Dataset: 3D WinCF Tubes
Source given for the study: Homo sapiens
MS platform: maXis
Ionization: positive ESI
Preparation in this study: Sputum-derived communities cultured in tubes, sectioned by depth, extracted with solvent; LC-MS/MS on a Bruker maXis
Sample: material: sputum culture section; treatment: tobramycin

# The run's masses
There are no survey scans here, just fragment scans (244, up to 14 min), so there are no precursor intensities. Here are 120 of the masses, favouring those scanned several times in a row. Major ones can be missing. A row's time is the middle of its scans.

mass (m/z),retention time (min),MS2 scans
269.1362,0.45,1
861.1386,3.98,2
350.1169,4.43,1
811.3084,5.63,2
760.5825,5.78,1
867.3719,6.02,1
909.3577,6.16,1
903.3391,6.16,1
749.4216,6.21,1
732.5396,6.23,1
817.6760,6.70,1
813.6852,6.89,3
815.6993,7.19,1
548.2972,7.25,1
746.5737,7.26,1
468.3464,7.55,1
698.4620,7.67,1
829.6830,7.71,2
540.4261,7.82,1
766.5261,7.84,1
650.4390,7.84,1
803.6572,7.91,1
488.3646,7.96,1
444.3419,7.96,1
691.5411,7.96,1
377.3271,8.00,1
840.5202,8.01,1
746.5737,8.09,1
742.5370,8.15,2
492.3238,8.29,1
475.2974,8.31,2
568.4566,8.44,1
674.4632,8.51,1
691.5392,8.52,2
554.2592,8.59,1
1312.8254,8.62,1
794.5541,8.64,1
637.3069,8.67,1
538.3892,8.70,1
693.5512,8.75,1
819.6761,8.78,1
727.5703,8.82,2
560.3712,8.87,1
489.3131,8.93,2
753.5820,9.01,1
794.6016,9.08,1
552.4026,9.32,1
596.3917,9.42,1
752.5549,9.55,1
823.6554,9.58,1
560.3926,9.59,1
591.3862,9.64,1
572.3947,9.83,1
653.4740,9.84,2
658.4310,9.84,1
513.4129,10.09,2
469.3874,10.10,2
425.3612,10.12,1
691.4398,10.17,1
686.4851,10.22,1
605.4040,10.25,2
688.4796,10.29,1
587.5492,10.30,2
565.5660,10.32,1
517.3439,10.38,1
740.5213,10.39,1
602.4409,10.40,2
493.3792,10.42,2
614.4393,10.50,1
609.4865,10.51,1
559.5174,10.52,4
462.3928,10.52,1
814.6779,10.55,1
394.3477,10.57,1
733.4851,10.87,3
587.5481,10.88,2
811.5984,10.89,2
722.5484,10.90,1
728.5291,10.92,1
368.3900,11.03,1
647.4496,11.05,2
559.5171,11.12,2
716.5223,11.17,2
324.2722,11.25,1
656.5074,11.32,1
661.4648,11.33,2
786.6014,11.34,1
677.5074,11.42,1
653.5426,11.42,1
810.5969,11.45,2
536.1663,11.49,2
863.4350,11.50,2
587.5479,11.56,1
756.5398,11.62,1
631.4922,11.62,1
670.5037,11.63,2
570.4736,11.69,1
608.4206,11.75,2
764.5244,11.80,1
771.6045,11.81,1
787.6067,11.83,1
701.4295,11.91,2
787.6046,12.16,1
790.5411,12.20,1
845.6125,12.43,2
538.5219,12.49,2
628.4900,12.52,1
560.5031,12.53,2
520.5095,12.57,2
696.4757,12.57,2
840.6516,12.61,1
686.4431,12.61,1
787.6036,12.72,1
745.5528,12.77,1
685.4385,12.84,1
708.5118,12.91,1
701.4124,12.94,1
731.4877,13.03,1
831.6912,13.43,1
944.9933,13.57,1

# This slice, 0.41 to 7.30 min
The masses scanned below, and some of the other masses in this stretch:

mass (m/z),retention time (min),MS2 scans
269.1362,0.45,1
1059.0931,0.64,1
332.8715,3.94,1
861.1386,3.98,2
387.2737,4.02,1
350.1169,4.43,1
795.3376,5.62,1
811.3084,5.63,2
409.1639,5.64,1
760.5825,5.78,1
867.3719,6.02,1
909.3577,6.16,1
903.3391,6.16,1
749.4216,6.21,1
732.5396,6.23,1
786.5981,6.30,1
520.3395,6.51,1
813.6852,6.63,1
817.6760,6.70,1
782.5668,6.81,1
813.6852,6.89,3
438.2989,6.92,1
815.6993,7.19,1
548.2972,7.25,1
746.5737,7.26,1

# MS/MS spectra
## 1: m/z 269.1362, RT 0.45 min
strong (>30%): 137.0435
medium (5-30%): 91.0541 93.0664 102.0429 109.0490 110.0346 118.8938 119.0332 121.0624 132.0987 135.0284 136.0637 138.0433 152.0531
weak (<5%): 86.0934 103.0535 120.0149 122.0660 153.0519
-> Ion formula probably C10H17N6O3+. Another ion of the same compound would help confirm this. Much of the strong signal is not assigned to this ion.

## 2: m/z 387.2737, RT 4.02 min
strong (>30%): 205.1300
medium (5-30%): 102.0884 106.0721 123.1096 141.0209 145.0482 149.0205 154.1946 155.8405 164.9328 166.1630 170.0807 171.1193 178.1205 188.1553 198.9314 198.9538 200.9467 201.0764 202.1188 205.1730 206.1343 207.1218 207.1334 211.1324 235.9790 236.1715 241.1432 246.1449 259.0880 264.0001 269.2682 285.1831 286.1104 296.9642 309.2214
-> Composition C20H36N4NaO2+; not identified further. A better scan would help confirm this. Confidence 0.96.
Fragment ions:
  145.0482: C5H6N4Na+
  202.1188: C11H17NNaO+
  205.1300: C10H18N2NaO+
  236.1715: C11H23N3NaO+
  246.1449: C13H21NNaO2+
  269.2682: C15H33N4+
  285.1831: C17H26NaO2+

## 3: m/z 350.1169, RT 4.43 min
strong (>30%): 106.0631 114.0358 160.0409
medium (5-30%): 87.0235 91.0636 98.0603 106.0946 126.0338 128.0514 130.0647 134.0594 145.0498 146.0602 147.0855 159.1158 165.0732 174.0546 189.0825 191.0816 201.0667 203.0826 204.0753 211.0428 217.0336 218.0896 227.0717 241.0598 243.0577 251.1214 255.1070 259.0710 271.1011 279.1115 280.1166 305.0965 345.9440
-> Tentatively Ampicillin, CC1(C)SC2C(NC(=O)C(N)c3ccccc3)C(=O)N2C1C(=O)O or a related isomer (C16H19N3O4S, [M+H]+). Confidence 0.56.
Fragment ions:
  98.0603: C5H8NO+
  114.0358: C5H8NS+
  128.0514: C6H10NS+
  130.0647: C9H8N+
  134.0594: C8H8NO+
  145.0498: C6H9O4+
  146.0602: C9H8NO+
  159.1158: C12H15+
  160.0409: C6H10NO2S+
  165.0732: C10H13S+
  174.0546: C10H8NO2+
  191.0816: C10H11N2O2+
  201.0667: C11H9N2O2+
  204.0753: C10H10N3O2+
  211.0428: C10H11O3S+
  227.0717: C11H15O3S+
  241.0598: C13H9N2O3+
  243.0577: C13H11N2OS+
  251.1214: C13H19N2OS+ (C3HNO3 lost)
  259.0710: C13H11N2O4+ (C3H9NS lost)
  305.0965: C15H17N2O3S+ (CH3NO lost)

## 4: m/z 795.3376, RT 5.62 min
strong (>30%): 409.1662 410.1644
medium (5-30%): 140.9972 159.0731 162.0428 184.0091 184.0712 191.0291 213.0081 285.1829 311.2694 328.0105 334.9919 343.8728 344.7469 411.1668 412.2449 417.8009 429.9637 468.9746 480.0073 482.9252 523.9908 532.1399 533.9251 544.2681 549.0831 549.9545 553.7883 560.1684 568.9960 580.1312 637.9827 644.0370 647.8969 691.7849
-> Ion formula probably C44H52NaO12+. Another ion of the same compound would help confirm this. Confidence 0.68.
Fragment ions:
  191.0291: C8H8NaO4+

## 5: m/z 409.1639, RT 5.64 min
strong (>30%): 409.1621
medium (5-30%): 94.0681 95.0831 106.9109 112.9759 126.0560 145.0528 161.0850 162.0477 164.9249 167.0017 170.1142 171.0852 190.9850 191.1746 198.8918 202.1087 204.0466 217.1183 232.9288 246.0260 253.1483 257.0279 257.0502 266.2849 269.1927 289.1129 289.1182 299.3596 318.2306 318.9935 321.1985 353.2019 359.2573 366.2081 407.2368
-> Ion formula probably C22H26NaO6+. A better scan would help confirm this.

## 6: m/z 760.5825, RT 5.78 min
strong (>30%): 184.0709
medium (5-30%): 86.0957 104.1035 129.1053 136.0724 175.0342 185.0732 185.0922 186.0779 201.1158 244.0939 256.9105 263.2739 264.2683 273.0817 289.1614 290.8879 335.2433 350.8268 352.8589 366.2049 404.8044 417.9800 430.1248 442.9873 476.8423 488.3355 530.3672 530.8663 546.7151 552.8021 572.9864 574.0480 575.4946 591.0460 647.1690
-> Fragments are those of a phosphatidylcholine. Mass fits PC 34:1, C42H82NO8P, as [M+H]+. Sum composition; the individual chains are not resolved.
Fragment ions:
  86.0957: C5H12N+
  185.0922: C6H18O4P+
  263.2739: C19H35+
  264.2683: C18H34N+
  488.3355: C22H51NO8P+

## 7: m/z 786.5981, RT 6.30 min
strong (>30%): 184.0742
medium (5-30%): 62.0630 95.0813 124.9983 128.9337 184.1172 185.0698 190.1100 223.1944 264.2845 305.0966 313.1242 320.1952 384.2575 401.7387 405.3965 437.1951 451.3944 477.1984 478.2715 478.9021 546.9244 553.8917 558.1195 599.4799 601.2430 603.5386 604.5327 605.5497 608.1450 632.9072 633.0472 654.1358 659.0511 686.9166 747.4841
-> Lipid: PC 36:2 (C44H84NO8P, [M+H]+).
Fragment ions:
  124.9983: C2H6O4P+
  320.1952: C15H31NO4P+
  599.4799: C35H68O5P+
  605.5497: C39H73O4+

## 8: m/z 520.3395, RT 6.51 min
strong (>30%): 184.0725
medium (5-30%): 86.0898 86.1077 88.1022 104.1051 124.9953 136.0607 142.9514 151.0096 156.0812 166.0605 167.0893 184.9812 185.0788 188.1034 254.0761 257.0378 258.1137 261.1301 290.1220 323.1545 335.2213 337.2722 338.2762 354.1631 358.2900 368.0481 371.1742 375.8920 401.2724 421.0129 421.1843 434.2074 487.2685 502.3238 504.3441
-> Ion formula probably C26H51NO7P+.

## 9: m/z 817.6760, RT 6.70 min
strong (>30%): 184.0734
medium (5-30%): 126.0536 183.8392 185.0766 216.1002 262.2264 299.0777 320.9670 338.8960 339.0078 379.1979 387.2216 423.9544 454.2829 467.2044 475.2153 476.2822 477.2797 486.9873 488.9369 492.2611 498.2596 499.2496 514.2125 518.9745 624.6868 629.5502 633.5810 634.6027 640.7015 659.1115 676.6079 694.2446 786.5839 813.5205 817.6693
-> Likely the lipid PC O-38:2 (C46H90NO7P, [M+NH4]+). A better scan would help confirm this. Confidence 0.70.
Fragment ions:
  126.0536: C6H8NO2+
  817.6693: C46H94N2O7P+ (precursor)

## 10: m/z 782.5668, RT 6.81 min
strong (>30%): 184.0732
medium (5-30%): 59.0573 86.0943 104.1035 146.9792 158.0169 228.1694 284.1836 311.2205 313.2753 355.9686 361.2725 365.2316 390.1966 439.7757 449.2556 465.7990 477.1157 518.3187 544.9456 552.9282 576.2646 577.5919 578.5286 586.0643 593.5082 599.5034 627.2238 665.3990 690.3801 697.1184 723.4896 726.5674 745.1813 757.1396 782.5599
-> Ion C44H81NO8P+, likely [M+H]+ of C44H80NO8P; structure open. Confidence 0.75.
Fragment ions:
  284.1836: C15H26NO4+
  311.2205: C18H31O4+
  361.2725: C23H37O3+
  365.2316: C21H33O5+
  518.3187: C26H49NO7P+
  577.5919: C39H77O2+
  599.5034: C39H67O4+
  723.4896: C41H72O8P+ (C3H9N lost)
  782.5599: C44H81NO8P+ (precursor)

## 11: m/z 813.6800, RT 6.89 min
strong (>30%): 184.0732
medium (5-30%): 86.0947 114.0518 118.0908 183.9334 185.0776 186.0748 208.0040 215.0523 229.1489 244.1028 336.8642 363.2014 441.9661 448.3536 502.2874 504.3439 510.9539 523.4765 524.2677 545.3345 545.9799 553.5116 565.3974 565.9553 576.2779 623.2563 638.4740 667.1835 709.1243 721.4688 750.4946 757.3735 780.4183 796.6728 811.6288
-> Lipid: SM 42:2;O2 (C47H93N2O6P, [M+H]+).
Fragment ions:
  363.2014: C16H32N2O5P+
  448.3536: C24H51NO4P+
  504.3439: C26H51NO6P+

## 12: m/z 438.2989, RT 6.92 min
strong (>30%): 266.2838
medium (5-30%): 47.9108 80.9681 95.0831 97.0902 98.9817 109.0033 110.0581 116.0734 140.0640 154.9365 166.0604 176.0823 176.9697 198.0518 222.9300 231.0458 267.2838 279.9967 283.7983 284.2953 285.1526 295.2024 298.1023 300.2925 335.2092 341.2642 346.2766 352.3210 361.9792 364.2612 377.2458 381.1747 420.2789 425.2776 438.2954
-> Composition C21H45NO6P+; not identified further. A better scan would help confirm this. Confidence 0.94.
Fragment ions:
  109.0033: C2H6O3P+
  198.0518: C5H13NO5P+
  266.2838: C18H36N+
  284.2953: C18H38NO+
  295.2024: C14H32O4P+
  364.2612: C18H39NO4P+ (C3H6O2 lost)
  377.2458: C19H38O5P+ (C2H7NO lost)
  438.2954: C21H45NO6P+ (precursor)

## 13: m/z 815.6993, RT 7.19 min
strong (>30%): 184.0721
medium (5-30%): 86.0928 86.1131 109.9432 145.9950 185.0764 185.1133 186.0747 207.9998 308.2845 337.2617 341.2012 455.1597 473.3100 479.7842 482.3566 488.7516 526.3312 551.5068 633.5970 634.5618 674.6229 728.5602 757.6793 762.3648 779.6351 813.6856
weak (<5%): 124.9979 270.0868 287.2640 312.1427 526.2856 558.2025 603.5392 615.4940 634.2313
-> Lipid: SM 42:1;O2 (C47H95N2O6P, [M+H]+). Sum composition; the individual chains are not resolved.
Fragment ions:
  124.9979: C4HN2O3+
  207.9998: C5H7NO6P+
  270.0868: C12H17NO4P+
  482.3566: C24H53NO6P+
  757.6793: C46H94O5P+ (CH2N2O lost)

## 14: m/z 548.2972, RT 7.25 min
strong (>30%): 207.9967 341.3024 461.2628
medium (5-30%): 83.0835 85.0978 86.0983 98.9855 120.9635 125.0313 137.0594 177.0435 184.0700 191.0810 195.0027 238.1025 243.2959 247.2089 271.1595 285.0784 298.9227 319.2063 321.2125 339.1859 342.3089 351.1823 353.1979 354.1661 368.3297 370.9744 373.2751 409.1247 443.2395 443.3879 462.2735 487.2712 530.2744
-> Tentatively the lipid LPS 18:0 (C24H48NO9P, [M+Na]+). Confidence 0.57.
Fragment ions:
  137.0594: C8H9O2+
  195.0027: C3H9NaO6P+
  207.9967: C3H8NNaO6P+
  238.1025: C10H17NNaO4+
  341.3024: C21H41O3+
  342.3089: C22H41NNa+

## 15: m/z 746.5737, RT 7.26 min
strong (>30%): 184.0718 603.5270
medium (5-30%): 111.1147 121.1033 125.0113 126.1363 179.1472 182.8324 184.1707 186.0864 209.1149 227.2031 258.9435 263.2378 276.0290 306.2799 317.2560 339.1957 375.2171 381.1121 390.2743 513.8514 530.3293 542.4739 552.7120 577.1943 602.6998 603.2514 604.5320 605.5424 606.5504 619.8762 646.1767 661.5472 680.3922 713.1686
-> Ion formula probably C41H81NO8P+. Confidence 0.57.
Fragment ions:
  209.1149: C12H17O3+
  263.2378: C18H31O+
  306.2799: C20H36NO+
  339.1957: C22H27O3+
  375.2171: C22H31O5+
  542.4739: C32H64NO5+
  661.5472: C38H78O6P+ (C3H3NO2 lost)

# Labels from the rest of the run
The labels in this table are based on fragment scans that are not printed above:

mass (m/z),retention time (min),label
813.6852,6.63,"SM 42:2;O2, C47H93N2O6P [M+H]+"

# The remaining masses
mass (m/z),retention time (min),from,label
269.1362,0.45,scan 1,tentatively C10H17N6O3+ (the spectrum may be mixed)
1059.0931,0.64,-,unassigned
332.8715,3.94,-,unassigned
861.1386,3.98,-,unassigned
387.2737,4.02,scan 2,probably C20H36N4NaO2+
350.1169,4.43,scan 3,"tentatively Ampicillin or an isomer, C16H19N3O4S [M+H]+"
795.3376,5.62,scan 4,tentatively C44H52NaO12+
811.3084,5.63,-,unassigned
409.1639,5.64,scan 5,tentatively C22H26NaO6+
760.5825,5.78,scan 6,"PC 34:1, C42H82NO8P [M+H]+"
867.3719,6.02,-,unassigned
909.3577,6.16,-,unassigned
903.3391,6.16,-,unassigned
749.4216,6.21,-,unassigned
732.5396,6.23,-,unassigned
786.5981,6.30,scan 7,"PC 36:2, C44H84NO8P [M+H]+"
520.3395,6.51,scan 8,tentatively C26H51NO7P+
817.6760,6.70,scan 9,"likely PC O-38:2, C46H90NO7P [M+NH4]+"
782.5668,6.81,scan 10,probably C44H80NO8P [M+H]+
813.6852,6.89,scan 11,"SM 42:2;O2, C47H93N2O6P [M+H]+"
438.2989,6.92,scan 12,probably C21H45NO6P+
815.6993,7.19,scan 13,"SM 42:1;O2, C47H95N2O6P [M+H]+"
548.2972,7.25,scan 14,"tentatively LPS 18:0, C24H48NO9P [M+Na]+"
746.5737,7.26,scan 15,tentatively C41H81NO8P+